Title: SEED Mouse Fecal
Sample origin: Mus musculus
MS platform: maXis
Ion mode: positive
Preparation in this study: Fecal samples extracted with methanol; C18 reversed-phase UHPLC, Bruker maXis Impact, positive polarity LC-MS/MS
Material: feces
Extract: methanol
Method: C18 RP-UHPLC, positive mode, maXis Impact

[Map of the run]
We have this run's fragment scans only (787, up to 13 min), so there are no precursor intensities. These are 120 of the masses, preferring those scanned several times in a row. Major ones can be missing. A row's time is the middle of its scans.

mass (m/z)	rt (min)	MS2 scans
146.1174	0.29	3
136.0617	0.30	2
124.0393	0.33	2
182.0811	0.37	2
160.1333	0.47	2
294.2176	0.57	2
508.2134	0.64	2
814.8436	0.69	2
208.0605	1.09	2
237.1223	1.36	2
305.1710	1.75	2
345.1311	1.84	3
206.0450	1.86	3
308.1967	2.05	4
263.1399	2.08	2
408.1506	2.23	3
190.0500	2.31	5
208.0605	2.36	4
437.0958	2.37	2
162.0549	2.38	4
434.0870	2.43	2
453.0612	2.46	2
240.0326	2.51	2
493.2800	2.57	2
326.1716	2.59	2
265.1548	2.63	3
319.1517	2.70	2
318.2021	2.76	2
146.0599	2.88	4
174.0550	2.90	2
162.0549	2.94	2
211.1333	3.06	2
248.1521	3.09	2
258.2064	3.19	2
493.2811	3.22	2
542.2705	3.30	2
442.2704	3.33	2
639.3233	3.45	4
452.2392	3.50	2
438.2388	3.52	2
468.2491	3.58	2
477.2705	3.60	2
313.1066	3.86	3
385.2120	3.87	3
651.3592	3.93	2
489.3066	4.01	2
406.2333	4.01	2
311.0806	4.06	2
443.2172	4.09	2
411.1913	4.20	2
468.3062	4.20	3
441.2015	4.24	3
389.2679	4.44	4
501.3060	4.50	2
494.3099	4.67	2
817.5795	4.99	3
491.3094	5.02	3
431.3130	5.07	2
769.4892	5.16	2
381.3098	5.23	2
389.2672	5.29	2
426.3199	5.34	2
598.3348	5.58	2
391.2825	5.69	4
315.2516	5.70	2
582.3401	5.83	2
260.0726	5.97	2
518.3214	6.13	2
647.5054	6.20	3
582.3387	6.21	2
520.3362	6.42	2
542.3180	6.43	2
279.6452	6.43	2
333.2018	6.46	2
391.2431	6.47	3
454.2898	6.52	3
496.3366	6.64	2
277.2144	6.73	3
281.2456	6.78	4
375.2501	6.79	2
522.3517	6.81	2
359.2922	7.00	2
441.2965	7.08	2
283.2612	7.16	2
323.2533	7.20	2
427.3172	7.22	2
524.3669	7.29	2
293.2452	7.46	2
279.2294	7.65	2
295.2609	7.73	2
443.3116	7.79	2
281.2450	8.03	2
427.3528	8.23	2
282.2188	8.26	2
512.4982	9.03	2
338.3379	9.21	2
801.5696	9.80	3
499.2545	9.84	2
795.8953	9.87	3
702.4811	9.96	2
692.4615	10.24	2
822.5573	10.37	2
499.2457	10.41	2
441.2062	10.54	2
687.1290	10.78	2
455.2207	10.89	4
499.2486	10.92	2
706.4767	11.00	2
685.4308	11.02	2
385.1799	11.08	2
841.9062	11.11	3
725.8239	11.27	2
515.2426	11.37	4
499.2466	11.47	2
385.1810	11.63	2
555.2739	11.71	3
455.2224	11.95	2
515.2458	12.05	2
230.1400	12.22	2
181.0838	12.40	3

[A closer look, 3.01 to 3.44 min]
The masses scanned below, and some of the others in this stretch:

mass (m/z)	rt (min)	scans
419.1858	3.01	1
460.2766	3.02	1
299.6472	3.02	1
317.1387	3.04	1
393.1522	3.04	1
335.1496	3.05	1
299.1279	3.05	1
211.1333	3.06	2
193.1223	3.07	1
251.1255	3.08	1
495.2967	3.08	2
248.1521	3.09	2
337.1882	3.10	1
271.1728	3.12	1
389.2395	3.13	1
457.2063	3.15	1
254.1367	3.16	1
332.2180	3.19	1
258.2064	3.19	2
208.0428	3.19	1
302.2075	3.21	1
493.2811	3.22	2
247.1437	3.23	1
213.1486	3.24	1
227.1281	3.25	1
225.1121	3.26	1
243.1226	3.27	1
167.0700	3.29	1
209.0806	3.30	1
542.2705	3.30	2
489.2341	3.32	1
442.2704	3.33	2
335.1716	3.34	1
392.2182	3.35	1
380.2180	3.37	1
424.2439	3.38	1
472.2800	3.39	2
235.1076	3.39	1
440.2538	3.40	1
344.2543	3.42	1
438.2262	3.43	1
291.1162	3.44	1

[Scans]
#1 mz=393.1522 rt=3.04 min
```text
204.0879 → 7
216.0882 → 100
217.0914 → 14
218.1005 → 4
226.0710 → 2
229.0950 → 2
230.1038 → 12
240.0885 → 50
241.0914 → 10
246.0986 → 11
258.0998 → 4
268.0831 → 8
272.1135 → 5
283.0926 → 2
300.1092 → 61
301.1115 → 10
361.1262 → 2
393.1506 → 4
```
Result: [M+H]+ of C16H20N6O6; best candidate, uncertain: COC(=O)NC(C(=O)OC)C(O)Cc1c(C)nc2n(C)c3nc[nH]c3c(=O)n12. Confidence 0.66. Likely class: Carboxylic acids and derivatives.
Annotated peaks: 240.0885: C12H10N5O+; 300.1092: C14H14N5O3+ (C2H7NO3 lost); 393.1506: C16H21N6O6+ (precursor)
Structure candidates for C16H20N6O6 [M+H]+, most likely first: COC(=O)NC(C(=O)OC)C(O)Cc1c(C)nc2n(C)c3nc[nH]c3c(=O)n12: 0.66; COC(=O)NC(CC(O)c1c(C)nc2n(C)c3nc[nH]c3c(=O)n12)C(=O)OC (in silico): 0.03; other: 0.31

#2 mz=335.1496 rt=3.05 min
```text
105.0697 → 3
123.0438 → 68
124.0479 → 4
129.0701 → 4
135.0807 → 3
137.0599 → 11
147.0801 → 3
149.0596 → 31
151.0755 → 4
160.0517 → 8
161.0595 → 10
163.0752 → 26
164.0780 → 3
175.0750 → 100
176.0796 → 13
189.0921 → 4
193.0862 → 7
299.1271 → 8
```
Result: Ion C18H23O6+, likely [M+H]+ of C18H22O6; structure open. Confidence 0.91.
Annotated peaks: 123.0438: C7H7O2+; 129.0701: C10H9+; 137.0599: C8H9O2+; 149.0596: C9H9O2+; 161.0595: C10H9O2+; 163.0752: C10H11O2+; 175.0750: C11H11O2+; 189.0921: C12H13O2+; 193.0862: C11H13O3+; 299.1271: C18H19O4+ (2 H2O lost)

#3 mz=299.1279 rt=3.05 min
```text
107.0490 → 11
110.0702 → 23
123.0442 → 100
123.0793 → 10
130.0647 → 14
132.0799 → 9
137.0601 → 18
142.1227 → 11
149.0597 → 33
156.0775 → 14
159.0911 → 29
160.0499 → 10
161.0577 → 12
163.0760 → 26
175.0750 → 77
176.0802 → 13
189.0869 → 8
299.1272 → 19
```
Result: Comes out with scan 2, and the two masses fit one molecule, C18H22O6, as [M+H]+ there and [M+H-2H2O]+ here. So this ion is probably C18H19O4+.
Annotated peaks: 107.0490: C7H7O+; 123.0442: C7H7O2+; 137.0601: C8H9O2+; 149.0597: C9H9O2+; 161.0577: C10H9O2+; 163.0760: C10H11O2+; 175.0750: C11H11O2+; 299.1272: C18H19O4+ (precursor)
Structure candidates for C18H18O4 [M+H]+, most likely first: 2',4'-Dihydroxy-3,7':4,8'-diepoxylign-7-ene, CC=Cc1ccc2c(c1)OC(c1ccc(O)cc1O)C(C)O2: 0.05; CC=COc1ccc2c(c1)OC(c1ccc(O)cc1O)CC2: 0.04; CC=COc1ccc(C2CCc3ccc(O)cc3O2)c(O)c1: 0.03; other: 0.88

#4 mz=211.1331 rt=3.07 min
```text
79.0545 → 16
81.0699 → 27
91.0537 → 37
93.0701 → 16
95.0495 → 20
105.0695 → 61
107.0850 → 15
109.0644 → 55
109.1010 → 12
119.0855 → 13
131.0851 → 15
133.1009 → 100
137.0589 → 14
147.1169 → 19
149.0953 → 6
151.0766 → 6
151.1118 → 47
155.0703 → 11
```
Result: [M+H]+, C12H18O3, O=C(O)CC1CCC(=O)C1CC=CCC, Jasmonic acid [level 2]. Compound class: Lipids and lipid-like molecules > Fatty Acyls.
Annotated peaks: 79.0545: C6H7+; 81.0699: C6H9+; 91.0537: C7H7+; 93.0701: C7H9+; 95.0495: C6H7O+; 105.0695: C8H9+; 107.0850: C8H11+; 109.0644: C7H9O+; 109.1010: C8H13+; 119.0855: C9H11+ (C3H8O3 lost); 131.0851: C10H11+; 133.1009: C10H13+ (C2H6O3 lost); 137.0589: C8H9O2+ (C4H10O lost); 147.1169: C11H15+ (CH2O2 + H2O lost); 149.0953: C10H13O+ (C2H6O2 lost); 151.0766: C9H11O2+ (C3H8O lost); 151.1118: C10H15O+ (C2H4O2 lost); 155.0703: C8H11O3+ (C4H8 lost)

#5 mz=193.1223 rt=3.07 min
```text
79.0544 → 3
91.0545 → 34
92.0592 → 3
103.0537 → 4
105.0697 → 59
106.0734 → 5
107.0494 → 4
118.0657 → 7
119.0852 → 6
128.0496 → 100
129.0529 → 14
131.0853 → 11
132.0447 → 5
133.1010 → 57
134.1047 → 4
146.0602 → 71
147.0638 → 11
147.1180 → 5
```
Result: Comes out with scan 4, and the two masses fit one molecule, C12H18O3, as [M+H]+ there and [M+H-H2O]+ here. That would make the ion C12H17O2+.

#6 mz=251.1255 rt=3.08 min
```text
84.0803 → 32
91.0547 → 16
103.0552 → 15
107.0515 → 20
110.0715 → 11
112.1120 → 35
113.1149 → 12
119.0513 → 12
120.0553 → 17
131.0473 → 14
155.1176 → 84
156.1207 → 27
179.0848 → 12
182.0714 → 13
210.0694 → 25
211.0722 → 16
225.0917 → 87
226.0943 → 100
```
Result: Small ions: 112.1120 C7H14N+, 84.0803 C5H10N+.

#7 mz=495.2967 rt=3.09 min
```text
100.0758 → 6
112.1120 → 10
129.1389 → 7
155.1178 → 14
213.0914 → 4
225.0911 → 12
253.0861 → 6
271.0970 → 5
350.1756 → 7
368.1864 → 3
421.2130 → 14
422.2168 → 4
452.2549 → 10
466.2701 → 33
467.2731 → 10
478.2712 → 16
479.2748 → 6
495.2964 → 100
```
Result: Ion C28H39N4O4+, likely [M+H]+ of C28H38N4O4; structure open. Confidence 0.77. Likely class: Macrolactams.
Annotated peaks: 100.0758: C5H10NO+; 112.1120: C7H14N+; 129.1389: C7H17N2+; 155.1178: C8H15N2O+; 213.0914: C14H13O2+; 225.0911: C15H13O2+; 253.0861: C16H13O3+; 350.1756: C22H24NO3+; 421.2130: C25H29N2O4+ (C3H10N2 lost); 452.2549: C26H34N3O4+ (C2H5N lost); 466.2701: C27H36N3O4+ (CH3N lost); 478.2712: C28H36N3O4+ (NH3 lost); 495.2964: C28H39N4O4+ (precursor)
Structure candidates for C28H38N4O4 [M+H]+, most likely first: O=C1CC2NCCCNCCCCN(CCCN1)C(=O)CCc1ccc(O)c(c1)Oc1ccc2cc1 (in silico): 0.17; other: 0.83

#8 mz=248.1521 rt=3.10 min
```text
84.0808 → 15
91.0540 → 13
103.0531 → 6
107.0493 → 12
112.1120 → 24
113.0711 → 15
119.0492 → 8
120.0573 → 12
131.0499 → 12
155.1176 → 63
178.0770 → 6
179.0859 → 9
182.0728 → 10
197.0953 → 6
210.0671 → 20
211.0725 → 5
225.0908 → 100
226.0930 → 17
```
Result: Small ions: 113.0711 C5H9N2O+, 112.1120 C7H14N+, 84.0808 C5H10N+.

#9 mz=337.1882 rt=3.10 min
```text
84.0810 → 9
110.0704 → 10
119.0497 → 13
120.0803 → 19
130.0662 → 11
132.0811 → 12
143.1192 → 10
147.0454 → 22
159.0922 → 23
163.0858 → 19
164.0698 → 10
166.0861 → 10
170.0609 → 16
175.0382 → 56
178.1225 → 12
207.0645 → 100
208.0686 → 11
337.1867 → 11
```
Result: Tentatively Sinapoylagmatine, COc1cc(C=CC(=O)NCCCCN=C(N)N)cc(OC)c1O or a related isomer (C16H24N4O4, [M+H]+). This scan alone may not settle the call. Confidence 0.59.
Annotated peaks: 84.0810: C5H10N+; 110.0704: C5H8N3+; 119.0497: C8H7O+; 120.0803: C8H10N+; 130.0662: C9H8N+; 132.0811: C9H10N+; 159.0922: C10H11N2+; 163.0858: C9H11N2O+; 164.0698: C9H10NO2+; 166.0861: C9H12NO2+; 170.0609: C11H8NO+; 175.0382: C10H7O3+; 178.1225: C11H16NO+; 207.0645: C11H11O4+; 337.1867: C16H25N4O4+ (precursor)
Structure candidates for C16H24N4O4 [M+H]+, most likely first: Sinapoylagmatine, COc1cc(C=CC(=O)NCCCCN=C(N)N)cc(OC)c1O: 0.41; other: 0.59

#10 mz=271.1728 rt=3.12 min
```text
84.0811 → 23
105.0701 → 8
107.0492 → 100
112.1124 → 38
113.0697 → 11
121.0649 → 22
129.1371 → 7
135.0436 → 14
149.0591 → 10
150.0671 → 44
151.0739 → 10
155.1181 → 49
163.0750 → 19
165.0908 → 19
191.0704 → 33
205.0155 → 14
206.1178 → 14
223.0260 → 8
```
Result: Small ions: 129.1371 C7H17N2+, 112.1124 C7H14N+, 84.0811 C5H10N+.

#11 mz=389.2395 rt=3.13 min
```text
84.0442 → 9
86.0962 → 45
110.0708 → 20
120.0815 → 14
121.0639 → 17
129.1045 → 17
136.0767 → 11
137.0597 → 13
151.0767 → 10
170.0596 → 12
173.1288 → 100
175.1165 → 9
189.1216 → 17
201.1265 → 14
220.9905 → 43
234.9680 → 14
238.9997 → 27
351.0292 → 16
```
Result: Ion formula probably C17H33N4O6+. Confidence 0.69.
Annotated peaks: 84.0442: C4H6NO+; 86.0962: C5H12N+; 110.0708: C5H8N3+; 120.0815: C8H10N+; 121.0639: C8H9O+; 136.0767: C8H10NO+; 137.0597: C8H9O2+; 170.0596: C11H8NO+; 173.1288: C8H17N2O2+; 175.1165: C6H15N4O2+; 189.1216: C8H17N2O3+; 201.1265: C14H17O+

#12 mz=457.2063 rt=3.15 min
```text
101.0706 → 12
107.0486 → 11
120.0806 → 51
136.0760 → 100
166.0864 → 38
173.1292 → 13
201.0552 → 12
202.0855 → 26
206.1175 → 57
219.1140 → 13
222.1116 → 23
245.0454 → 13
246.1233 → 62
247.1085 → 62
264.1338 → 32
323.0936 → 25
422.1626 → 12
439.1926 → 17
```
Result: Likely Gln-Tyr-Phe, NC(=O)CCC(N)C(=O)NC(Cc1ccc(O)cc1)C(=O)NC(Cc1ccccc1)C(=O)O or a close isomer (C23H28N4O6, [M+H]+). Confidence 0.76.
Annotated peaks: 101.0706: C4H9N2O+; 107.0486: C7H7O+; 120.0806: C8H10N+; 136.0760: C8H10NO+; 166.0864: C9H12NO2+; 173.1292: C8H17N2O2+; 201.0552: C12H9O3+; 202.0855: C12H12NO2+; 206.1175: C12H16NO2+; 222.1116: C12H16NO3+; 246.1233: C13H16N3O2+; 264.1338: C13H18N3O3+; 439.1926: C23H27N4O5+ (H2O lost)

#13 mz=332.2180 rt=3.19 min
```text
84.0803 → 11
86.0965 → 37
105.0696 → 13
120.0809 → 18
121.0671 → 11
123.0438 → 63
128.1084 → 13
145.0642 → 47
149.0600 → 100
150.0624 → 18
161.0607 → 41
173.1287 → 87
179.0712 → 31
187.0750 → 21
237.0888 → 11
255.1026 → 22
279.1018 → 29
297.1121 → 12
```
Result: Ion C15H30N3O5+, likely [M+H]+ of C15H29N3O5; structure open. This scan alone may not settle the call. Confidence 0.84.
Annotated peaks: 84.0803: C5H10N+; 86.0965: C5H12N+; 105.0696: C8H9+; 120.0809: C8H10N+; 123.0438: C7H7O2+; 145.0642: C10H9O+; 149.0600: C9H9O2+; 161.0607: C10H9O2+; 173.1287: C8H17N2O2+; 179.0712: C10H11O3+

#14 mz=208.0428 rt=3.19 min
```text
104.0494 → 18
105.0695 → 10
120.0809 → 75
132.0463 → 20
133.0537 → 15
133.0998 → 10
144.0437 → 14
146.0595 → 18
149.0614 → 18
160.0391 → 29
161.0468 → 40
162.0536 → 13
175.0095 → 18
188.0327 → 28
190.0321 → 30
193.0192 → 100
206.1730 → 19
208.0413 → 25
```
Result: Ion C10H10NO2S+, likely [M+H]+ of C10H9NO2S; structure open. Confidence 0.86.
Annotated peaks: 104.0494: C7H6N+; 105.0695: C8H9+; 120.0809: C8H10N+ (C2O2S lost); 144.0437: C9H6NO+ (CH4OS lost); 146.0595: C9H8NO+ (CH2OS lost); 160.0391: C9H6NO2+ (CH4S lost); 162.0536: C9H8NO2+ (CH2S lost); 190.0321: C10H8NOS+ (H2O lost); 208.0413: C10H10NO2S+ (precursor)

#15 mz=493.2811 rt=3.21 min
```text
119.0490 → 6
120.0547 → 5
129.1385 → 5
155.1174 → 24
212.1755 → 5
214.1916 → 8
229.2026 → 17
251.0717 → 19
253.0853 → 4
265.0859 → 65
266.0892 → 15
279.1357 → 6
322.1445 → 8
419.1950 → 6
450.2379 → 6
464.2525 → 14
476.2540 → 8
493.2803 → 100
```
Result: Ion C28H37N4O4+, likely [M+H]+ of C28H36N4O4; structure open. Confidence 0.92.
Annotated peaks: 119.0490: C8H7O+; 120.0547: C6H6N3+; 129.1385: C7H17N2+; 155.1174: C8H15N2O+; 212.1755: C11H22N3O+; 214.1916: C11H24N3O+; 229.2026: C11H25N4O+; 253.0853: C16H13O3+; 265.0859: C17H13O3+; 322.1445: C20H20NO3+; 419.1950: C25H27N2O4+ (C3H10N2 lost); 450.2379: C26H32N3O4+ (C2H5N lost); 464.2525: C27H34N3O4+ (CH3N lost); 476.2540: C28H34N3O4+ (NH3 lost); 493.2803: C28H37N4O4+ (precursor)
Structure candidates for C28H36N4O4 [M+H]+, most likely first: O=C1C2c3cc(ccc3OC2c2ccc(O)cc2)C2CC(O)=NCCCN1CCCCNCCCN2: 0.27; O=C1CC2NCCCNCCCCN(CCCN1)C(=O)C=Cc1ccc(O)c(c1)Oc1ccc2cc1: 0.15; O=C1CC2NCCCNCCCCN(CCCN1)C(=O)C1c3c(cccc32)OC1c1ccc(O)cc1: 0.14; other: 0.44

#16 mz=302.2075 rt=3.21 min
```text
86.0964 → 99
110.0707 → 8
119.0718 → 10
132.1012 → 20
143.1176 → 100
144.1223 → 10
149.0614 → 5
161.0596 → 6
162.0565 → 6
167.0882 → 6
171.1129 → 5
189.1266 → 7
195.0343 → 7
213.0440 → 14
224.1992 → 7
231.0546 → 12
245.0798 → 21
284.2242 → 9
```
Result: Ion formula probably C14H28N3O4+. Confidence 0.88.
Annotated peaks: 86.0964: C5H12N+; 110.0707: C5H8N3+; 132.1012: C6H14NO2+; 143.1176: C7H15N2O+; 161.0596: C10H9O2+; 171.1129: C8H15N2O2+; 189.1266: C13H17O+

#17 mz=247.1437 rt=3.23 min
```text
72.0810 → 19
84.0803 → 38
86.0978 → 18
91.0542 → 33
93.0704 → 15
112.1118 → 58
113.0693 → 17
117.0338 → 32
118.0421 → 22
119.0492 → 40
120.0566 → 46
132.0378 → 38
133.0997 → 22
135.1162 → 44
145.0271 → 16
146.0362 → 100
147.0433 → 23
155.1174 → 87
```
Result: Formula candidates: C14H19N2O2+ 0.68. Assuming C14H19N2O2+: assigned ions: 155.1174 C8H15N2O+, 147.0433 C9H7O2+, 145.0271 C9H5O2+, 135.1162 C10H15+, 133.0997 C10H13+, 119.0492 C8H7O+, 117.0338 C8H5O+, 113.0693 C5H9N2O+, 112.1118 C7H14N+, 93.0704 C7H9+, 91.0542 C7H7+, 86.0978 C5H12N+, 84.0803 C5H10N+, 72.0810 C4H10N+.

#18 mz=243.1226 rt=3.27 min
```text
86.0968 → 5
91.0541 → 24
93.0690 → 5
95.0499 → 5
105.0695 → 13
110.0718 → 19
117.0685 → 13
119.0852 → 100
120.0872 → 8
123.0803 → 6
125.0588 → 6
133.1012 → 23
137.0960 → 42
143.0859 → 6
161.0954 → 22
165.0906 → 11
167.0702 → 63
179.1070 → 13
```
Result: Ion C12H19O5+, likely [M+H]+ of C12H18O5; structure open. Confidence 0.93.
Annotated peaks: 91.0541: C7H7+; 93.0690: C7H9+; 95.0499: C6H7O+; 105.0695: C8H9+; 117.0685: C9H9+; 119.0852: C9H11+; 125.0588: C7H9O2+; 133.1012: C10H13+; 137.0960: C9H13O+; 143.0859: C11H11+; 161.0954: C11H13O+; 165.0906: C10H13O2+ (C2H6O3 lost); 167.0702: C9H11O3+ (C3H8O2 lost); 179.1070: C11H15O2+ (CH2O2 + H2O lost)

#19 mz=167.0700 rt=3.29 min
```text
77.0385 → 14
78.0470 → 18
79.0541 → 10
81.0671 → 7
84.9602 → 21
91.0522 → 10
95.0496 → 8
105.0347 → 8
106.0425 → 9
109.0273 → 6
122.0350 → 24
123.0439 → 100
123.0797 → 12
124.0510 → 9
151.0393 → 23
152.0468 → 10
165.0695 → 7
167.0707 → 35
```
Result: Ion formula C9H11O3+; adduct and structure open. Confidence 0.99.
Annotated peaks: 77.0385: C6H5+ (C3H6O3 lost); 79.0541: C6H7+ (C3H4O3 lost); 91.0522: C7H7+ (C2H4O3 lost); 95.0496: C6H7O+ (C3H4O2 lost); 105.0347: C7H5O+ (C2H6O2 lost); 109.0273: C6H5O2+ (C3H6O lost); 123.0439: C7H7O2+ (C2H4O lost); 151.0393: C8H7O3+ (CH4 lost); 167.0707: C9H11O3+ (precursor)

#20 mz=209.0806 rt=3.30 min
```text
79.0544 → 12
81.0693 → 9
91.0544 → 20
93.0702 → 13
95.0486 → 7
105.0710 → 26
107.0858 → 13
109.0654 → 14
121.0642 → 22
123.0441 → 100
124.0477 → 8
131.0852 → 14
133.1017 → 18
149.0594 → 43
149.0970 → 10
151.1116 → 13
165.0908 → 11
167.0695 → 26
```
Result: Ion formula C11H13O4+; adduct and structure open. Confidence 0.99.
Annotated peaks: 79.0544: C6H7+; 81.0693: C6H9+; 91.0544: C7H7+; 93.0702: C7H9+; 95.0486: C6H7O+; 105.0710: C8H9+; 107.0858: C8H11+; 109.0654: C7H9O+; 121.0642: C8H9O+ (C3H4O3 lost); 123.0441: C7H7O2+ (C4H6O2 lost); 131.0852: C10H11+ (CH2O4 lost); 149.0594: C9H9O2+ (C2H4O2 lost); 165.0908: C10H13O2+ (CO2 lost); 167.0695: C9H11O3+ (C2H2O lost)

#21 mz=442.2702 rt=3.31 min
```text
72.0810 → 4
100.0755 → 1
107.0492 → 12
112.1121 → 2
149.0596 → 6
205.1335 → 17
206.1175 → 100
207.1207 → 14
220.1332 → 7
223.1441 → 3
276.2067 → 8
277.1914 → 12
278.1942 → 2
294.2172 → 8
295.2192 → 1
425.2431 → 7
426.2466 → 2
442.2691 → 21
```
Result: Ion C25H36N3O4+, likely [M+H]+ of C25H35N3O4; structure open. Confidence 0.88. Likely class: Phenols.
Annotated peaks: 107.0492: C7H7O+; 149.0596: C9H9O2+; 205.1335: C12H17N2O+; 206.1175: C12H16NO2+; 220.1332: C13H18NO2+; 276.2067: C16H26N3O+; 425.2431: C25H33N2O4+ (NH3 lost); 442.2691: C25H36N3O4+ (precursor)
Structure candidates for C25H35N3O4 [M+H]+, most likely first: NCCCCN(CCCNC(=O)CCc1ccc(O)cc1)C(=O)CCc1ccc(O)cc1 (in silico): 0.11; O=C(CCc1ccc(O)cc1)NCCCCNCCCNC(=O)CCc1ccc(O)cc1 (in silico): 0.05; other: 0.84

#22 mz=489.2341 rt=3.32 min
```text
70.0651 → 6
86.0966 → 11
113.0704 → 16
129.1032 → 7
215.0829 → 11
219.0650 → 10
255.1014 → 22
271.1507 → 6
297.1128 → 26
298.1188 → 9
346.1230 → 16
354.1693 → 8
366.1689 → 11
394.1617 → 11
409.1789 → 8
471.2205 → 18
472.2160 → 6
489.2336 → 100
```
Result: Losses from the precursor: H2O to 471.2205. Small ions: 129.1032 C6H13N2O+, 86.0966 C5H12N+, 70.0651 C4H8N+. Formula candidates: C24H33N4O7+ 0.10.

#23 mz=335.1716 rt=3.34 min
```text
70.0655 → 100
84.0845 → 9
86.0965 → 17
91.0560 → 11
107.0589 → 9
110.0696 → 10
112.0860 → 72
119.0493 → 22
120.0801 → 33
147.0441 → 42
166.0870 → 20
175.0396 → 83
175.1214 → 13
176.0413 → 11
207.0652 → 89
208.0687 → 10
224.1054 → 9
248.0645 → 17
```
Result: Ion C16H23N4O4+, likely [M+H]+ of C16H22N4O4; structure open. Confidence 0.79.
Annotated peaks: 70.0655: C4H8N+; 86.0965: C5H12N+; 107.0589: C6H7N2+; 110.0696: C5H8N3+; 112.0860: C5H10N3+; 119.0493: C8H7O+; 120.0801: C8H10N+; 147.0441: C9H7O2+; 166.0870: C9H12NO2+; 175.0396: C10H7O3+; 175.1214: C11H15N2+; 207.0652: C11H11O4+; 224.1054: C15H14NO+; 248.0645: C11H10N3O4+ (C5H13N lost)
Structure candidates for C16H22N4O4 [M+H]+, most likely first: COc1cc(C=CC(=O)NC2CCCN2C(=N)N)cc(OC)c1O (in silico): 0.14; other: 0.86

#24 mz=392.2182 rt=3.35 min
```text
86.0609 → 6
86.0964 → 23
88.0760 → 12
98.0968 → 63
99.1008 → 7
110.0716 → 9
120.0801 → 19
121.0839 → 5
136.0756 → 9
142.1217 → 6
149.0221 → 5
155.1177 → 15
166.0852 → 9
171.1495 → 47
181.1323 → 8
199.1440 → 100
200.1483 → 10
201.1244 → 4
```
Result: Ion formula probably C20H30N3O5+. Confidence 0.62.
Annotated peaks: 86.0609: C4H8NO+; 86.0964: C5H12N+; 88.0760: C4H10NO+; 98.0968: C6H12N+; 110.0716: C5H8N3+; 120.0801: C8H10N+; 136.0756: C8H10NO+; 142.1217: C8H16NO+; 149.0221: C8H5O3+; 155.1177: C8H15N2O+; 166.0852: C9H12NO2+; 171.1495: C9H19N2O+; 181.1323: C10H17N2O+; 199.1440: C10H19N2O2+

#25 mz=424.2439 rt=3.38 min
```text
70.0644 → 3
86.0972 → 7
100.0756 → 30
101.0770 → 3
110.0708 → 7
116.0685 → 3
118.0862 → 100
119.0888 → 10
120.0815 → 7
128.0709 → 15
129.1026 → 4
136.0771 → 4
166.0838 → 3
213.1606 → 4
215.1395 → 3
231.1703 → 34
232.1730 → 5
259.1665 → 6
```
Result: Ion C21H34N3O6+, likely [M+H]+ of C21H33N3O6; structure open. Confidence 0.86. Likely class: Carboxylic acids and derivatives. This scan alone may not settle the call.
Annotated peaks: 86.0972: C5H12N+; 100.0756: C5H10NO+; 110.0708: C5H8N3+; 118.0862: C5H12NO2+; 120.0815: C8H10N+; 128.0709: C6H10NO2+; 129.1026: C6H13N2O+; 231.1703: C11H23N2O3+

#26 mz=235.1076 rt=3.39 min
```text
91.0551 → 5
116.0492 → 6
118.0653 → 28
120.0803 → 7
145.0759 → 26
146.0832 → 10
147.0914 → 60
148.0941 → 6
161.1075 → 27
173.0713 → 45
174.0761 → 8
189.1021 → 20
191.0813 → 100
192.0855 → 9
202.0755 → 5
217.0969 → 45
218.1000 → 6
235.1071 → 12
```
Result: [M+H]+ of C12H14N2O3; best candidate, uncertain: 4-(2-hydroxyethyl)-6,7-dimethyl-1H-quinoxaline-2,3-dione, Cc1cc2[nH]c(=O)c(=O)n(CCO)c2cc1C. Confidence 0.58.
Annotated peaks: 91.0551: C7H7+; 116.0492: C8H6N+; 118.0653: C8H8N+; 120.0803: C8H10N+; 145.0759: C9H9N2+ (C3H6O3 lost); 147.0914: C9H11N2+ (C3H4O3 lost); 161.1075: C10H13N2+ (C2H2O3 lost); 173.0713: C10H9N2O+ (C2H6O2 lost); 189.1021: C11H13N2O+ (CH2O2 lost); 191.0813: C10H11N2O2+ (C2H4O lost); 217.0969: C12H13N2O2+ (H2O lost); 235.1071: C12H15N2O3+ (precursor)
Structure candidates for C12H14N2O3 [M+H]+, most likely first: 4-(2-hydroxyethyl)-6,7-dimethyl-1H-quinoxaline-2,3-dione, Cc1cc2[nH]c(=O)c(=O)n(CCO)c2cc1C: 0.58; other: 0.42

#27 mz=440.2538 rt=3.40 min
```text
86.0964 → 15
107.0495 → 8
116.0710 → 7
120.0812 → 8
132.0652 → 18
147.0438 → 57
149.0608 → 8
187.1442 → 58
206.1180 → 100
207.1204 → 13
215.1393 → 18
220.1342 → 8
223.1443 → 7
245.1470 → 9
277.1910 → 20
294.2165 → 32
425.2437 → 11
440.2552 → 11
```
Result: Ion C25H34N3O4+, likely [M+H]+ of C25H33N3O4; structure open. Confidence 0.91. Likely class: Cinnamic acids and derivatives.
Annotated peaks: 86.0964: C5H12N+; 107.0495: C7H7O+; 116.0710: C5H10NO2+; 120.0812: C8H10N+; 132.0652: C5H10NO3+; 147.0438: C9H7O2+; 149.0608: C9H9O2+; 187.1442: C9H19N2O2+; 206.1180: C12H16NO2+; 215.1393: C10H19N2O3+; 220.1342: C13H18NO2+; 223.1443: C12H19N2O2+; 245.1470: C11H21N2O4+; 294.2165: C16H28N3O2+; 440.2552: C25H34N3O4+ (precursor)
Structure candidates for C25H33N3O4 [M+H]+, most likely first: NCCCCN(CCCNC(=O)CCc1ccc(O)cc1)C(=O)C=Cc1ccc(O)cc1 (in silico): 0.13; O=C(C=Cc1ccc(O)cc1)NCCCCNCCCNC(=O)CCc1ccc(O)cc1 (in silico): 0.09; other: 0.78

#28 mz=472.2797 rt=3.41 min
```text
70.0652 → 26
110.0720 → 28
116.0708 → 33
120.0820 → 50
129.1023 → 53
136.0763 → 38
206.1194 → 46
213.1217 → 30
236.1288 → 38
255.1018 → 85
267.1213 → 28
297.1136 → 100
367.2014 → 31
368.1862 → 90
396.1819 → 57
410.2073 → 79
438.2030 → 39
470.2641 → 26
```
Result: Ion C26H38N3O5+, likely [M+H]+ of C26H37N3O5; structure open. Confidence 0.88. Likely class: Phenols. This scan alone may not settle the call.
Annotated peaks: 70.0652: C4H8N+; 116.0708: C5H10NO2+; 120.0820: C8H10N+; 129.1023: C6H13N2O+; 136.0763: C8H10NO+; 213.1217: C10H17N2O3+; 236.1288: C13H18NO3+; 255.1018: C16H15O3+; 267.1213: C14H19O5+; 297.1136: C18H17O4+; 367.2014: C22H27N2O3+; 368.1862: C22H26NO4+; 410.2073: C23H28N3O4+
Structure candidates for C26H37N3O5 [M+H]+, most likely first: COc1cc(CCC(=O)NCCCN(CCCCN)C(=O)CCc2ccc(O)cc2)ccc1O (in silico): 0.11; COc1cc(CCC(=O)N(CCCCN)CCCNC(=O)CCc2ccc(O)cc2)ccc1O (in silico): 0.04; other: 0.85

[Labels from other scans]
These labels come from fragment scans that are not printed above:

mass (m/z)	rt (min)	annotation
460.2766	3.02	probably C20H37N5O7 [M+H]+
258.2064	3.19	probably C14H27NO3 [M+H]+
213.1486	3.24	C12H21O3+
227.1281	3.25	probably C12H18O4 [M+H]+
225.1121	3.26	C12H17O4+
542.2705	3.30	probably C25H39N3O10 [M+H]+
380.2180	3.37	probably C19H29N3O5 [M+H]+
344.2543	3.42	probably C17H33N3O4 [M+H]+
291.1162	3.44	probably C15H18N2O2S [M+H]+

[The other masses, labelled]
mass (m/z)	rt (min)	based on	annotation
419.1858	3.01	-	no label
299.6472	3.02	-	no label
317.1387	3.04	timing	probably [M+H-H2O]+ of the molecule that gives 335.1496 (C18H22O6)
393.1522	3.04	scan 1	tentatively COC(=O)NC(C(=O)OC)C(O)Cc1c(C)nc2n(C)c3nc[nH]c3c(=O)n12, C16H20N6O6 [M+H]+
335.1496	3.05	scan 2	probably C18H22O6 [M+H]+
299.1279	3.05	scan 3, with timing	probably [M+H-2H2O]+ of the molecule that gives 335.1496 (C18H22O6)
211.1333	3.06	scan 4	putatively Jasmonic acid, C12H18O3 [M+H]+
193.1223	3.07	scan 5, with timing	probably [M+H-H2O]+ of the molecule that gives 211.1333 (putatively Jasmonic acid)
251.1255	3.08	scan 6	no label
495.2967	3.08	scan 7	probably C28H38N4O4 [M+H]+
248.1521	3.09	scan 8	no label
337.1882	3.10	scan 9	tentatively Sinapoylagmatine or an isomer, C16H24N4O4 [M+H]+
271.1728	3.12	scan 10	no label
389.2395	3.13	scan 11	tentatively C17H33N4O6+
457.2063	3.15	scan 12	likely Gln-Tyr-Phe or an isomer, C23H28N4O6 [M+H]+
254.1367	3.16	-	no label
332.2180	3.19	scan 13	probably C15H29N3O5 [M+H]+
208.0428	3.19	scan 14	probably C10H9NO2S [M+H]+
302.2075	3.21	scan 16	tentatively C14H28N3O4+
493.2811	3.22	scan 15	probably C28H36N4O4 [M+H]+
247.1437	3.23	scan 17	no label
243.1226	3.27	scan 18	probably C12H18O5 [M+H]+
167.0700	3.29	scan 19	C9H11O3+
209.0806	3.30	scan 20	C11H13O4+
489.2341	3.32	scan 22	no label
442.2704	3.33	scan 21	probably C25H35N3O4 [M+H]+
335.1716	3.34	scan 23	probably C16H22N4O4 [M+H]+
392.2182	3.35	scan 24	tentatively C20H30N3O5+
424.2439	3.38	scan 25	probably C21H33N3O6 [M+H]+
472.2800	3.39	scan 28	probably C26H37N3O5 [M+H]+
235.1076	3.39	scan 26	tentatively 4-(2-hydroxyethyl)-6,7-dimethyl-1H-quinoxaline-2,3-dione, C12H14N2O3 [M+H]+
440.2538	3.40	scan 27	probably C25H33N3O4 [M+H]+
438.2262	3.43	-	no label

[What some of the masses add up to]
- At 3.05 min, 3 masses probably come from one molecule, C18H22O6: 335.1496 [M+H]+, 317.1387 [M+H-H2O]+ and 299.1279 [M+H-2H2O]+.
- At 3.06 min, 2 masses probably come from one molecule, putatively Jasmonic acid (C12H18O3): 211.1333 [M+H]+ and 193.1223 [M+H-H2O]+.